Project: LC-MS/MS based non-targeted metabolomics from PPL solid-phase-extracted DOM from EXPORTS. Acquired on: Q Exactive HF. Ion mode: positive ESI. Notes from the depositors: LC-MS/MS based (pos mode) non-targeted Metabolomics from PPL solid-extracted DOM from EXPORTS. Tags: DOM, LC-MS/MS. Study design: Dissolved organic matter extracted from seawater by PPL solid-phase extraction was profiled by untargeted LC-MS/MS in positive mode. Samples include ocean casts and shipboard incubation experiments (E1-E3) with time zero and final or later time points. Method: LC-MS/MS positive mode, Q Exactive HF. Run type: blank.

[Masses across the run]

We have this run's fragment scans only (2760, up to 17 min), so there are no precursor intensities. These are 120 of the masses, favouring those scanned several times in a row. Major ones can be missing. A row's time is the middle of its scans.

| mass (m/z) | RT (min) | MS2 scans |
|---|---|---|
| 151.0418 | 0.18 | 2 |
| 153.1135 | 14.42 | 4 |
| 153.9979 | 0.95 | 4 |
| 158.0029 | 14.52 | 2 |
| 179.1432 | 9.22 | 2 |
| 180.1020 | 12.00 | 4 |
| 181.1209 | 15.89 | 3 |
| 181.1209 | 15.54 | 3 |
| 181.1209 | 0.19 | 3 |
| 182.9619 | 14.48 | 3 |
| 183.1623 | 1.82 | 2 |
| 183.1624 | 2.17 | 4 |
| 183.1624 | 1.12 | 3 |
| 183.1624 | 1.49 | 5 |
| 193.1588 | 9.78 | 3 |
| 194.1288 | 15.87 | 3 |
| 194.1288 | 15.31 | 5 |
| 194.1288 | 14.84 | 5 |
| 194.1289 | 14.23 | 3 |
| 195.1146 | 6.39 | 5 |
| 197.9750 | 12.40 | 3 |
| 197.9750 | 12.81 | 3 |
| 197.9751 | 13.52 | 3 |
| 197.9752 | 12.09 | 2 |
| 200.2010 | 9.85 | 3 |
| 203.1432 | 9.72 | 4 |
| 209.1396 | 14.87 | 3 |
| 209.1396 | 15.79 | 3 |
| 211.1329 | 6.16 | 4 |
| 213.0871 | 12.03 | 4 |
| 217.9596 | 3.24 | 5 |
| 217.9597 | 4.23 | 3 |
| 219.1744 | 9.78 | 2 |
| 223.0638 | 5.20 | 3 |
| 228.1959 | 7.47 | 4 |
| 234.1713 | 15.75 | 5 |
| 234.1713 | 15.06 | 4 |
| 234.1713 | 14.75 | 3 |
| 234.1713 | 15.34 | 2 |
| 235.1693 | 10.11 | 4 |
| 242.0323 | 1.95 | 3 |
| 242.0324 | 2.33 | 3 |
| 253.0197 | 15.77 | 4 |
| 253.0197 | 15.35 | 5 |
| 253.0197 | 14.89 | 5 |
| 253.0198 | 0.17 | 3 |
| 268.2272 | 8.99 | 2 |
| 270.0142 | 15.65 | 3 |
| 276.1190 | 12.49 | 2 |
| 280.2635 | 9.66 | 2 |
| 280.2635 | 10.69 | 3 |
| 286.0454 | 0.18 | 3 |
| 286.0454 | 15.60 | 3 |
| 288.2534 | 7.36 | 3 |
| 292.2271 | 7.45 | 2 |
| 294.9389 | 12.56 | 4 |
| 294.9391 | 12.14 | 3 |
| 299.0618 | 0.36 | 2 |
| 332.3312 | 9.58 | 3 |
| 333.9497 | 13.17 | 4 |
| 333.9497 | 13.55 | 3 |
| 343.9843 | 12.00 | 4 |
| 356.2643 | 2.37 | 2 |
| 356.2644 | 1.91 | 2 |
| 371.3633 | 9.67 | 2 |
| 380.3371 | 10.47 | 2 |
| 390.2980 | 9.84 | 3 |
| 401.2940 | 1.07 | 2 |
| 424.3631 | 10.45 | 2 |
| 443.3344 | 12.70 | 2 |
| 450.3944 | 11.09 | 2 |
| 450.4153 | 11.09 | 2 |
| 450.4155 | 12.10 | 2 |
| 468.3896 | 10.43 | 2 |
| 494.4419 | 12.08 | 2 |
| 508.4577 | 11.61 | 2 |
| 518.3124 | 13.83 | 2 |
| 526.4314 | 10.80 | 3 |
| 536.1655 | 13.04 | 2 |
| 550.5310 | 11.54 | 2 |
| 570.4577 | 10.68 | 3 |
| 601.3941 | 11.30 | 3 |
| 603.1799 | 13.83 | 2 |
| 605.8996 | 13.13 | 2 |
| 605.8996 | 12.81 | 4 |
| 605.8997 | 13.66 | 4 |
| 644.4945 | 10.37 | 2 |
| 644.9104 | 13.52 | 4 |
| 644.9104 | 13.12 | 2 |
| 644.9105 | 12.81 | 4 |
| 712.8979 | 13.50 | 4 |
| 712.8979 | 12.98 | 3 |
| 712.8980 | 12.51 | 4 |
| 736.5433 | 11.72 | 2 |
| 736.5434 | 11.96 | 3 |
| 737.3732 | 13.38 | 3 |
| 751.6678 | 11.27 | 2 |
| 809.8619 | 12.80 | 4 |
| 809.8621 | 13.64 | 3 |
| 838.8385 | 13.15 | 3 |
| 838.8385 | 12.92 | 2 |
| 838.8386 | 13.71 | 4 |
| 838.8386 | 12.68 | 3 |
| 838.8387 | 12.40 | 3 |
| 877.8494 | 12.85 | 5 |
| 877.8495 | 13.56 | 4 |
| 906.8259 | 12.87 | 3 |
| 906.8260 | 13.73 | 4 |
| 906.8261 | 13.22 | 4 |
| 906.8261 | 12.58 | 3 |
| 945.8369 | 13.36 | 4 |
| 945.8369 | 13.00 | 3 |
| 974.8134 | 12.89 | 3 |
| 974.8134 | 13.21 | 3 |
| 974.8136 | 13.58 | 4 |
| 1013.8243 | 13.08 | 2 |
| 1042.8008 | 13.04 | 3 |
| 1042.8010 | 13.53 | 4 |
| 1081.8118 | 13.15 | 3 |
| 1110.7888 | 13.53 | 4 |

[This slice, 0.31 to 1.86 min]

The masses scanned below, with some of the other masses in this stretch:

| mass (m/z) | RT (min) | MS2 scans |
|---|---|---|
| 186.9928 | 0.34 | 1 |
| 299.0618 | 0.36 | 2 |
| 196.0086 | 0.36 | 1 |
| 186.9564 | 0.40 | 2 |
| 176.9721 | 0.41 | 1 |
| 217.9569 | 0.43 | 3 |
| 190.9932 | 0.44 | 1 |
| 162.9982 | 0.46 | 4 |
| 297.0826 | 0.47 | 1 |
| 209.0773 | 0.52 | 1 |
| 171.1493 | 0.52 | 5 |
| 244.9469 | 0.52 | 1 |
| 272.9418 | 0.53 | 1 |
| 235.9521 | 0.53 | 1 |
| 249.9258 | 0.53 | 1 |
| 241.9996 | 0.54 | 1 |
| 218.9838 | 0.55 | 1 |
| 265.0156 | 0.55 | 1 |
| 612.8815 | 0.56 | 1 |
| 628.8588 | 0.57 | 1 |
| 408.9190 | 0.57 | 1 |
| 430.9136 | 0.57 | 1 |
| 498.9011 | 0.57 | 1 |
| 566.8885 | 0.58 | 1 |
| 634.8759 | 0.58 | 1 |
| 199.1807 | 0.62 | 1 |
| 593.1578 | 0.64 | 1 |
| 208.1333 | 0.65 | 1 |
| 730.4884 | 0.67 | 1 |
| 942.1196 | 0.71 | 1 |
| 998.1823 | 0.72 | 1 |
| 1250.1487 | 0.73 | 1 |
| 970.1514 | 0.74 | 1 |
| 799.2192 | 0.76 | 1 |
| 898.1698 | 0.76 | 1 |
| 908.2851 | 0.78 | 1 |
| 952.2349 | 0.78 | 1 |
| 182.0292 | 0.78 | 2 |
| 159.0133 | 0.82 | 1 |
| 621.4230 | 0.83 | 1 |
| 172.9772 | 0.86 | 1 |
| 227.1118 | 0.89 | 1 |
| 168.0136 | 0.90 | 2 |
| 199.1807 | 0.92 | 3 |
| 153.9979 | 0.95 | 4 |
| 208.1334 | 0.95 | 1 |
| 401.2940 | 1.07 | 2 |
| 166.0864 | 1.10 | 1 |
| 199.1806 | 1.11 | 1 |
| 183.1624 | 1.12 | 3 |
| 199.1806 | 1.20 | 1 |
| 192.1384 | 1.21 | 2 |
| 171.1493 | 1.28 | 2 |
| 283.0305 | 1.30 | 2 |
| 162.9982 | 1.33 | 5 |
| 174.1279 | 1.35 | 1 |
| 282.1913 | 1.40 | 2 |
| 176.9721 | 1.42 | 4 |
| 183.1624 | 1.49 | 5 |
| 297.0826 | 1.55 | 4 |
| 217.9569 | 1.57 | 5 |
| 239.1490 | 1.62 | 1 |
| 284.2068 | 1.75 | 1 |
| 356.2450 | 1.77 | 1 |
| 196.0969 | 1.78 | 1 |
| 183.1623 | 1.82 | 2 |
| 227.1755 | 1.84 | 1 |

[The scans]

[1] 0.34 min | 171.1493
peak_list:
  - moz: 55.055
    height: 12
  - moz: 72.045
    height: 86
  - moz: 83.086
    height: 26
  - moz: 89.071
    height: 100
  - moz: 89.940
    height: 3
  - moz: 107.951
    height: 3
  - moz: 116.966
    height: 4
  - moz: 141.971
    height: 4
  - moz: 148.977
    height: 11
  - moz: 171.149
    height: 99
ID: Likely formula C9H18N2O ([M+H]+, ion C9H19N2O+).
Assigned peaks: 171.149 = precursor | 89.071 = C3H9N2O+ | 83.086 = C6H11+ | 72.045 = C3H6NO+ | 55.055 = C4H7+
Candidates for C9H18N2O [M+H]+, with the chance of each: 3-Cyclohexyl-1,1-dimethylurea, CN(C)C(=O)NC1CCCCC1 (0.14) | something else (0.86)

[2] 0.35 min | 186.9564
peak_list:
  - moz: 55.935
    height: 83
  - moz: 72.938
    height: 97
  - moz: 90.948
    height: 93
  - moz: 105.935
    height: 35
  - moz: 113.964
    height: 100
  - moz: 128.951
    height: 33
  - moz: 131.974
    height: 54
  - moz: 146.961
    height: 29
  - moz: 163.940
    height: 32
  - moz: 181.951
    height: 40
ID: Likely inorganic or metal-containing ion.

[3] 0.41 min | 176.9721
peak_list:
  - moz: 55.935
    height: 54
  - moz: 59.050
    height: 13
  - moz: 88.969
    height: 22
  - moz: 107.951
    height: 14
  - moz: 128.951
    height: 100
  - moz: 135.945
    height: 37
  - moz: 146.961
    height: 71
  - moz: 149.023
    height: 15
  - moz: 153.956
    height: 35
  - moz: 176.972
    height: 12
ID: Likely inorganic or metal-containing ion.

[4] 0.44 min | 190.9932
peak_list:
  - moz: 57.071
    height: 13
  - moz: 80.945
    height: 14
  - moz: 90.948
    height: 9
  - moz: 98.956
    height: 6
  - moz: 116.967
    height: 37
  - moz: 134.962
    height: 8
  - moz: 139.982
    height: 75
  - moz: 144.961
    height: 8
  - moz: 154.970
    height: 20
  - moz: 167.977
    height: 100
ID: Likely inorganic or metal-containing ion.

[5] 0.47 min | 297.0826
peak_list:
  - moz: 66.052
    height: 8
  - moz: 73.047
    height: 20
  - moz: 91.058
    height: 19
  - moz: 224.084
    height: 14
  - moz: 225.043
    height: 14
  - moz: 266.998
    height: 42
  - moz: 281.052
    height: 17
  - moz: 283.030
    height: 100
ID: Reads as iron adduct ion (FeC10H25O4S+).

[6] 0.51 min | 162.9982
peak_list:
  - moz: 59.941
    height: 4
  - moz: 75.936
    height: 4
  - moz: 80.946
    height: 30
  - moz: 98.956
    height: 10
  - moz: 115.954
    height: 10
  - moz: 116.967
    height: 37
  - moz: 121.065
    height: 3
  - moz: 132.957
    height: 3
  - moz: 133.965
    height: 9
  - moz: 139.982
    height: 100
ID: Likely inorganic or metal-containing ion.

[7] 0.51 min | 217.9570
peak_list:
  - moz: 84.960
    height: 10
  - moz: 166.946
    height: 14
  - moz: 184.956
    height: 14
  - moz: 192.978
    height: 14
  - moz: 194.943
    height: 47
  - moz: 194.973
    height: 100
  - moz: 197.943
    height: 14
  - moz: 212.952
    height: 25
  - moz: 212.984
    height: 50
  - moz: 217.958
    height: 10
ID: Likely inorganic or metal-containing ion.

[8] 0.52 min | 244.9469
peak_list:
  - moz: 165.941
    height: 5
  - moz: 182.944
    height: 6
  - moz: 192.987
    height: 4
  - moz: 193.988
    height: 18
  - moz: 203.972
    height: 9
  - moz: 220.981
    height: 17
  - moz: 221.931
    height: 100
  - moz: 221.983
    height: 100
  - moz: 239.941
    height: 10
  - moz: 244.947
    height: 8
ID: Likely inorganic or metal-containing ion.

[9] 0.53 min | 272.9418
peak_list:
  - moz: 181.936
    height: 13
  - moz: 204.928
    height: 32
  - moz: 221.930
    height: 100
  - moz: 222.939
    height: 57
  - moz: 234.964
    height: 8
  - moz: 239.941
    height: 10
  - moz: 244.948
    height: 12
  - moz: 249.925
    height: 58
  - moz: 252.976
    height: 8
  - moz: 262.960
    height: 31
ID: Likely inorganic or metal-containing ion.

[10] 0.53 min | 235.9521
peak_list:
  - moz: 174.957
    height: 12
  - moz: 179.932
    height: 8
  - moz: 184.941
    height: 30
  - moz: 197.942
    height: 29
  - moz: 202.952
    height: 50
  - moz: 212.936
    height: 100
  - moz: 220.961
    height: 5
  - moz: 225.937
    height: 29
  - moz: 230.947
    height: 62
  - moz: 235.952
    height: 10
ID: Likely inorganic or metal-containing ion.

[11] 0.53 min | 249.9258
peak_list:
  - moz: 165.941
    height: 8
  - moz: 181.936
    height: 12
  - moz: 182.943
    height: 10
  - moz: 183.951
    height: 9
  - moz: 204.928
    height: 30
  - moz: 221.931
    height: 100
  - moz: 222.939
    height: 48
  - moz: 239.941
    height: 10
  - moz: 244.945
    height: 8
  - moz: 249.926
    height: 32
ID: Likely inorganic or metal-containing ion.

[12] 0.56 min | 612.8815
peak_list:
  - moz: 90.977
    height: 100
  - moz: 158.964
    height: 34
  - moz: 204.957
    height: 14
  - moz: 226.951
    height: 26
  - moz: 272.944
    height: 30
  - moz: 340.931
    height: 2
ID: Likely inorganic or metal-containing ion.

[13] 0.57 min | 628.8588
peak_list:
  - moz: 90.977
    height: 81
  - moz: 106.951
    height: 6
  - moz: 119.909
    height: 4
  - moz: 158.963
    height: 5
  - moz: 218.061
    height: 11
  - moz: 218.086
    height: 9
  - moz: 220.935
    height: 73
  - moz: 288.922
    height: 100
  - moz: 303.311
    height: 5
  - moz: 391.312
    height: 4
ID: Likely inorganic or metal-containing ion.

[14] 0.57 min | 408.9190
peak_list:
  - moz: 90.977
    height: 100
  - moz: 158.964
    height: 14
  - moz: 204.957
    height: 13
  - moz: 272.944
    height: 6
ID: Likely inorganic or metal-containing ion.

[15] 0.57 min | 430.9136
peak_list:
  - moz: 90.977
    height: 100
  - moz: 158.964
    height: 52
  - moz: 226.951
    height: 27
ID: Likely salt cluster ion.

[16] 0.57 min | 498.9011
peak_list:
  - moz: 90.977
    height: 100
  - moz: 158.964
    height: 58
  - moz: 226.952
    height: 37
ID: Likely salt cluster ion.

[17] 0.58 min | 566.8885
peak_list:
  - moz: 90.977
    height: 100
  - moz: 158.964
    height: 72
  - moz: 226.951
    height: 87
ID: Likely salt cluster ion.

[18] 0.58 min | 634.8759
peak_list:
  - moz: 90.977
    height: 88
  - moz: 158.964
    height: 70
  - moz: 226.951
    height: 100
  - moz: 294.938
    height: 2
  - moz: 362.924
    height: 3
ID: Likely salt cluster ion.

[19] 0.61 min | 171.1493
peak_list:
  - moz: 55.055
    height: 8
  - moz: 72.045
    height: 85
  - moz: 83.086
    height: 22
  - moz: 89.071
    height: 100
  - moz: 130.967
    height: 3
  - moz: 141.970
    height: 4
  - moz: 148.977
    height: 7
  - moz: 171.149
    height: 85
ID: Likely formula C9H18N2O ([M+H]+, ion C9H19N2O+).
Assigned peaks: 171.149 = precursor | 89.071 = C3H9N2O+ | 83.086 = C6H11+ | 72.045 = C3H6NO+ | 55.055 = C4H7+
Candidates for C9H18N2O [M+H]+, with the chance of each: 3-Cyclohexyl-1,1-dimethylurea, CN(C)C(=O)NC1CCCCC1 (0.14) | something else (0.86)

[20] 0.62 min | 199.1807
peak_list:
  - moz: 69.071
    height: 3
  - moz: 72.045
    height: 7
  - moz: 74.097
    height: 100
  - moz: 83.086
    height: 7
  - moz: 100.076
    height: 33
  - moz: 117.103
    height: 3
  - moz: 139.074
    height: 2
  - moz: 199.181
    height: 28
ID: Likely formula C11H22N2O ([M+H]+, ion C11H23N2O+). Class: Organic carbonic acids and derivatives.
Assigned peaks: 199.181 = precursor | 100.076 = C5H10NO+ | 83.086 = C6H11+ | 74.097 = C4H12N+ | 72.045 = C3H6NO+
Candidates for C11H22N2O [M+H]+, with the chance of each: 3-cyclohexyl-1,1-diethylurea, CCN(CC)C(=O)NC1CCCCC1 (0.20) | something else (0.80)

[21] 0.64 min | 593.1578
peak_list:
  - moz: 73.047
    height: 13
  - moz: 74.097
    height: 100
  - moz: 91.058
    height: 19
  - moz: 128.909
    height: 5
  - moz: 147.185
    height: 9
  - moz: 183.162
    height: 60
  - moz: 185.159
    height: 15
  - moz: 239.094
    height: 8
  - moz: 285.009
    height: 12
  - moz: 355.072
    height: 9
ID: Likely siloxane background ion. This scan alone may not settle the call.

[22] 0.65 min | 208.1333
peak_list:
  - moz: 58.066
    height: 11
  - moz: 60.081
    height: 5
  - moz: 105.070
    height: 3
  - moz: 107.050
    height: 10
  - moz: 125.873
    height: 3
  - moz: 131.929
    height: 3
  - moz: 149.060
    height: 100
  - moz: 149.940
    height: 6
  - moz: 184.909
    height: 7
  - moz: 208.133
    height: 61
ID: The ion is C12H18NO2+.
Assigned peaks: 208.133 = precursor | 149.060 = C9H9O2+ | 107.050 = C7H7O+ | 60.081 = C3H10N+ | 58.066 = C3H8N+

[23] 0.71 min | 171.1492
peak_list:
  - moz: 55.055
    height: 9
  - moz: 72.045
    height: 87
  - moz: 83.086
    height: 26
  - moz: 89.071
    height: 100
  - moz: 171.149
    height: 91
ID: Likely formula C9H18N2O ([M+H]+, ion C9H19N2O+).
Assigned peaks: 171.149 = precursor | 89.071 = C3H9N2O+ | 83.086 = C6H11+ | 72.045 = C3H6NO+ | 55.055 = C4H7+
Candidates for C9H18N2O [M+H]+, with the chance of each: 3-Cyclohexyl-1,1-dimethylurea, CN(C)C(=O)NC1CCCCC1 (0.14) | something else (0.86)

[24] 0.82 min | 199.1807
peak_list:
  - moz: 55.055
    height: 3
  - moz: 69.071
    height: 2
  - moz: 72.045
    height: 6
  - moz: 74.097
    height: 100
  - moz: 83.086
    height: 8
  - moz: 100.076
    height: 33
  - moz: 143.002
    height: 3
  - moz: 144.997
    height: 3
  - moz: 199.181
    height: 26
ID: Likely formula C11H22N2O ([M+H]+, ion C11H23N2O+). Class: Organic carbonic acids and derivatives.
Assigned peaks: 199.181 = precursor | 100.076 = C5H10NO+ | 83.086 = C6H11+ | 74.097 = C4H12N+ | 72.045 = C3H6NO+
Candidates for C11H22N2O [M+H]+, with the chance of each: 3-cyclohexyl-1,1-diethylurea, CCN(CC)C(=O)NC1CCCCC1 (0.20) | something else (0.80)

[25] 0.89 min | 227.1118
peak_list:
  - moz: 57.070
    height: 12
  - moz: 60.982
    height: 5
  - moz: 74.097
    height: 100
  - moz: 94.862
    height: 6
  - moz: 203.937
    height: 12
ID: Fragments with one fitting formula: 74.097 C4H12N+, 57.070 C4H9+.

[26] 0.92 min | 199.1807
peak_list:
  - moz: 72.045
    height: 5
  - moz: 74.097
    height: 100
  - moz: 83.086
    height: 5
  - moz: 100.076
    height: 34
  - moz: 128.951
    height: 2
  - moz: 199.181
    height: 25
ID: Likely formula C11H22N2O ([M+H]+, ion C11H23N2O+). Class: Organic carbonic acids and derivatives.
Assigned peaks: 199.181 = precursor | 100.076 = C5H10NO+ | 83.086 = C6H11+ | 74.097 = C4H12N+ | 72.045 = C3H6NO+
Candidates for C11H22N2O [M+H]+, with the chance of each: 3-cyclohexyl-1,1-diethylurea, CCN(CC)C(=O)NC1CCCCC1 (0.20) | something else (0.80)

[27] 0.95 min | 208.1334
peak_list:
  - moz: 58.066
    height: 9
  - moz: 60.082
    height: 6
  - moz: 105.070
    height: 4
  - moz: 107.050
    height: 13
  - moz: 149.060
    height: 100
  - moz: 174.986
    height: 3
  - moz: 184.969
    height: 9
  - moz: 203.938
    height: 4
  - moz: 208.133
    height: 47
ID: The ion is C12H18NO2+.
Assigned peaks: 208.133 = precursor | 149.060 = C9H9O2+ | 107.050 = C7H7O+ | 60.082 = C3H10N+ | 58.066 = C3H8N+

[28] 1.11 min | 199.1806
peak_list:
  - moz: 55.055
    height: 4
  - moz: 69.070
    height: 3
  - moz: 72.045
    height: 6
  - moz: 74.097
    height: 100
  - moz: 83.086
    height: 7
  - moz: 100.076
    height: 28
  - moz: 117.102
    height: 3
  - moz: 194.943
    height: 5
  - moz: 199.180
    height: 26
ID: Likely formula C11H22N2O ([M+H]+, ion C11H23N2O+). Class: Organic carbonic acids and derivatives.
Assigned peaks: 199.180 = precursor | 100.076 = C5H10NO+ | 83.086 = C6H11+ | 74.097 = C4H12N+ | 72.045 = C3H6NO+
Candidates for C11H22N2O [M+H]+, with the chance of each: 3-cyclohexyl-1,1-diethylurea, CCN(CC)C(=O)NC1CCCCC1 (0.20) | something else (0.80)

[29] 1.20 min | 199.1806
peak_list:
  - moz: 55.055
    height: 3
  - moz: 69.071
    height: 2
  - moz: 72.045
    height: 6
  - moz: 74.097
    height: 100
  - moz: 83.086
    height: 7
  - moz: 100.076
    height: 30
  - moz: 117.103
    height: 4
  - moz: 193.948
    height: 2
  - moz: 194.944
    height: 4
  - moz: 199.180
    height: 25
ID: Likely formula C11H22N2O ([M+H]+, ion C11H23N2O+). Class: Organic carbonic acids and derivatives.
Assigned peaks: 199.180 = precursor | 100.076 = C5H10NO+ | 83.086 = C6H11+ | 74.097 = C4H12N+ | 72.045 = C3H6NO+
Candidates for C11H22N2O [M+H]+, with the chance of each: 3-cyclohexyl-1,1-diethylurea, CCN(CC)C(=O)NC1CCCCC1 (0.20) | something else (0.80)

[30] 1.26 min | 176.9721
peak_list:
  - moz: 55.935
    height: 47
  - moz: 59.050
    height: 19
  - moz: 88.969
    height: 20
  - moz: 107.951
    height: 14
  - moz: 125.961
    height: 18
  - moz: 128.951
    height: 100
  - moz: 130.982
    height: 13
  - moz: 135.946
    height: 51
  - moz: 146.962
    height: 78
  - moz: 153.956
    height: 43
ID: Likely inorganic or metal-containing ion.

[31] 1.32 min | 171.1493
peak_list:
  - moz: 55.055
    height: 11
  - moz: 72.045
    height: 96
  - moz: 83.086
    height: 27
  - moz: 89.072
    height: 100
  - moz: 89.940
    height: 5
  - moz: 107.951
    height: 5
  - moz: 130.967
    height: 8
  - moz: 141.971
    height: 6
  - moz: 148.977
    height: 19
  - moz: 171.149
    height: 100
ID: Likely formula C9H18N2O ([M+H]+, ion C9H19N2O+).
Assigned peaks: 171.149 = precursor | 89.072 = C3H9N2O+ | 83.086 = C6H11+ | 72.045 = C3H6NO+ | 55.055 = C4H7+
Candidates for C9H18N2O [M+H]+, with the chance of each: 3-Cyclohexyl-1,1-dimethylurea, CN(C)C(=O)NC1CCCCC1 (0.14) | something else (0.86)

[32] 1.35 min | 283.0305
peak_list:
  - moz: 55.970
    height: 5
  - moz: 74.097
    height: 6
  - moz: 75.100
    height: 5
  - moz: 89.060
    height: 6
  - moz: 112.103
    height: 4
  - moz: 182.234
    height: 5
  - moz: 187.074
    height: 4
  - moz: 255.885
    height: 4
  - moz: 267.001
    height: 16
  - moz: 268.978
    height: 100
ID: Fragments with one fitting formula: 74.097 C4H12N+.

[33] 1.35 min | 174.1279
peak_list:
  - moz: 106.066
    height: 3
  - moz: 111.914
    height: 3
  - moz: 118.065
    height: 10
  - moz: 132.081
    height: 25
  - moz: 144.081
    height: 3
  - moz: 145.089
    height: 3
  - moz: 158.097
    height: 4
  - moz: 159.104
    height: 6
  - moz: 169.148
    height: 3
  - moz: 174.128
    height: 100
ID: [M+H]+ of C12H15N, probably 2,2,4-Trimethyl-1,2-dihydroquinoline, CC1=CC(C)(C)Nc2ccccc21. Class: Quinolines and derivatives.
Assigned peaks: 174.128 = precursor | 159.104 = C11H13N+• | 158.097 = C11H12N+ | 145.089 = C10H11N+• | 144.081 = C10H10N+ | 132.081 = C9H10N+ | 118.065 = C8H8N+ | 106.066 = C7H8N+
Candidates for C12H15N [M+H]+, with the chance of each: 2,2,4-Trimethyl-1,2-dihydroquinoline, CC1=CC(C)(C)Nc2ccccc21 (0.85) | something else (0.15)

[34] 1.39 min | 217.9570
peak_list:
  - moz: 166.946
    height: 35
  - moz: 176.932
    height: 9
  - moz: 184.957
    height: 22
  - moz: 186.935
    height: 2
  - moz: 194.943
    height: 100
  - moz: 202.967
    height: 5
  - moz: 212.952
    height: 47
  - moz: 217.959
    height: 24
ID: Likely inorganic or metal-containing ion.

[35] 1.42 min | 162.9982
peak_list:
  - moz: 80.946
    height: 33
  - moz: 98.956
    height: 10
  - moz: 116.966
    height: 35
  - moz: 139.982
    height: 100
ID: Likely inorganic or metal-containing ion.

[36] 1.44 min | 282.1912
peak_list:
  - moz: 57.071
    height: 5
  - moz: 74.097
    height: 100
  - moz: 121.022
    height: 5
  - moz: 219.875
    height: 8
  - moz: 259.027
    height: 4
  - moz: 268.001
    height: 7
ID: Best ion formula, uncertain: C12H28NO6+.
Assigned peaks: 74.097 = C4H12N+ | 57.071 = C4H9+

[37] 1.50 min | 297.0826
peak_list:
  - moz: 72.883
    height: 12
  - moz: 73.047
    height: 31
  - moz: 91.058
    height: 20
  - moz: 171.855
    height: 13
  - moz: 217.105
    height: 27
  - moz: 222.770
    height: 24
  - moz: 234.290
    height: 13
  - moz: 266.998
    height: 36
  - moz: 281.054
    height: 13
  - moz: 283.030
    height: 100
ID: Reads as iron adduct ion (FeC10H25O4S+).

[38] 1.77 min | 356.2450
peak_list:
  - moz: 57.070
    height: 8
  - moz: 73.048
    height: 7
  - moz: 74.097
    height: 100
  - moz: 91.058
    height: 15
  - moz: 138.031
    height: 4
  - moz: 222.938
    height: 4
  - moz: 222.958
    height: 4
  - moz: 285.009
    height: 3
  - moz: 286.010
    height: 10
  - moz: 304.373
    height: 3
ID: Fragments with one fitting formula: 74.097 C4H12N+, 57.070 C4H9+.

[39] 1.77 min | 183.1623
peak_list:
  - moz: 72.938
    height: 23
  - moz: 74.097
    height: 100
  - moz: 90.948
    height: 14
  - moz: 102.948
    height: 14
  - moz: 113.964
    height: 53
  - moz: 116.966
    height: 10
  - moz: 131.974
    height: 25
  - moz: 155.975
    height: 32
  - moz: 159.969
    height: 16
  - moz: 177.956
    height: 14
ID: Fragments with one fitting formula: 74.097 C4H12N+.

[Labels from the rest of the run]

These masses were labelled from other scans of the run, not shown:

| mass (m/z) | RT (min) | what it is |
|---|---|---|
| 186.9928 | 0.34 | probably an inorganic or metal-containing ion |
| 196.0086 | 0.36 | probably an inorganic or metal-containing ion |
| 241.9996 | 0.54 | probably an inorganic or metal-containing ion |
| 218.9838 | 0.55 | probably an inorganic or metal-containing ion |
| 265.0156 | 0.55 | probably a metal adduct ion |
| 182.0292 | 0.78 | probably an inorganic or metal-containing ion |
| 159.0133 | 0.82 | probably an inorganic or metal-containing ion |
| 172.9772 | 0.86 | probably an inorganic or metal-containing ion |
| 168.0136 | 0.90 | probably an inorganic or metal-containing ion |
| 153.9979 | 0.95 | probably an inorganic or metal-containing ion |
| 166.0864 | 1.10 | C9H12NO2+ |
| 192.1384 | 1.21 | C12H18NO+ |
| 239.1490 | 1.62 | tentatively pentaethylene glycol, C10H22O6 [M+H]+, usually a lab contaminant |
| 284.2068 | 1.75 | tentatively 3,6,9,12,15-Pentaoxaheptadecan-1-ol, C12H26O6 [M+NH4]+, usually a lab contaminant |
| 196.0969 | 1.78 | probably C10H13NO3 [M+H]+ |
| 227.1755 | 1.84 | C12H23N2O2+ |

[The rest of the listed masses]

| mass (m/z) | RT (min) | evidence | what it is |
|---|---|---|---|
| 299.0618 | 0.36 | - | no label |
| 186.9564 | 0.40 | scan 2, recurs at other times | probably an inorganic or metal-containing ion (perhaps background, or a peak's tail) |
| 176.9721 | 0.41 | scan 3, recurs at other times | probably an inorganic or metal-containing ion (perhaps background, or a peak's tail) |
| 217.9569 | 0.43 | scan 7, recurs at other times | probably an inorganic or metal-containing ion (perhaps background, or a peak's tail) |
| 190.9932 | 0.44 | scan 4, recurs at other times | probably an inorganic or metal-containing ion (perhaps background, or a peak's tail) |
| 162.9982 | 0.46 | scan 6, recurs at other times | probably an inorganic or metal-containing ion (perhaps background, or a peak's tail) |
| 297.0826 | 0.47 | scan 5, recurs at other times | probably an iron adduct ion (perhaps background, or a peak's tail) |
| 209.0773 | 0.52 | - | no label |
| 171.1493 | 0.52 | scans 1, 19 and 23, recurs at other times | probably C9H18N2O [M+H]+ (perhaps background, or a peak's tail) |
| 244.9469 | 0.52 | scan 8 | probably an inorganic or metal-containing ion |
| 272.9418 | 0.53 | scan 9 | probably an inorganic or metal-containing ion |
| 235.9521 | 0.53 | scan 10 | probably an inorganic or metal-containing ion |
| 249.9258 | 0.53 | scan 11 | probably an inorganic or metal-containing ion |
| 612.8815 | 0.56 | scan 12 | probably an inorganic or metal-containing ion |
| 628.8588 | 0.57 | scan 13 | probably an inorganic or metal-containing ion |
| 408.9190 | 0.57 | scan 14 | probably an inorganic or metal-containing ion |
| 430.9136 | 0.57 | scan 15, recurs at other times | probably a salt cluster ion (perhaps background, or a peak's tail) |
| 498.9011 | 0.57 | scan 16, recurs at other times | probably a salt cluster ion (perhaps background, or a peak's tail) |
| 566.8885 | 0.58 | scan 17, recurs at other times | probably a salt cluster ion (perhaps background, or a peak's tail) |
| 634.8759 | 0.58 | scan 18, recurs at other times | probably a salt cluster ion (perhaps background, or a peak's tail) |
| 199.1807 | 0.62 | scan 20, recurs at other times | probably C11H22N2O [M+H]+ (perhaps background, or a peak's tail) |
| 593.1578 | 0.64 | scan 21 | probably a siloxane background ion |
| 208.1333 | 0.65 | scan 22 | C12H18NO2+ |
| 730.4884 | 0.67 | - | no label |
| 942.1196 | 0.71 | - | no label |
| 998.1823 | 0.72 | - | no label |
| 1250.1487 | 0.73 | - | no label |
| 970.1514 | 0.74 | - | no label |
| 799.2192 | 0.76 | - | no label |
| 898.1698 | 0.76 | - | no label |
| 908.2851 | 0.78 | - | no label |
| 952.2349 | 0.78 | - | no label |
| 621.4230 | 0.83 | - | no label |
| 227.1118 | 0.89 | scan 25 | no label |
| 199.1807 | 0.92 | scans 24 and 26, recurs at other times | probably C11H22N2O [M+H]+ (perhaps background, or a peak's tail) |
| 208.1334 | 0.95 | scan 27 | C12H18NO2+ |
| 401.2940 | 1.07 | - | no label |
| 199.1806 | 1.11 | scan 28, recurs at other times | probably C11H22N2O [M+H]+ (perhaps background, or a peak's tail) |
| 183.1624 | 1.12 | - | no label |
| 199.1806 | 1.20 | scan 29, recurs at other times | probably C11H22N2O [M+H]+ (perhaps background, or a peak's tail) |
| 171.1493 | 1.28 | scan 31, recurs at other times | probably C9H18N2O [M+H]+ (perhaps background, or a peak's tail) |
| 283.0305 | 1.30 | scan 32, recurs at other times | no label (perhaps background, or a peak's tail) |
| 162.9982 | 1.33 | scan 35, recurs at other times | probably an inorganic or metal-containing ion (perhaps background, or a peak's tail) |
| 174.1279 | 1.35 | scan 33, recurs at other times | likely 2,2,4-Trimethyl-1,2-dihydroquinoline, C12H15N [M+H]+, usually a lab contaminant (perhaps background, or a peak's tail) |
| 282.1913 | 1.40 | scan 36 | tentatively C12H28NO6+ |
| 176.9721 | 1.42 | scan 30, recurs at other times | probably an inorganic or metal-containing ion (perhaps background, or a peak's tail) |
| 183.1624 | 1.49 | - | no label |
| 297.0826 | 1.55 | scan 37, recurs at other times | probably an iron adduct ion (perhaps background, or a peak's tail) |
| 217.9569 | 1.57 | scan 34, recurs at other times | probably an inorganic or metal-containing ion (perhaps background, or a peak's tail) |
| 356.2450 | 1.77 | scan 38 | no label |
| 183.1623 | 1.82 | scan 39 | no label |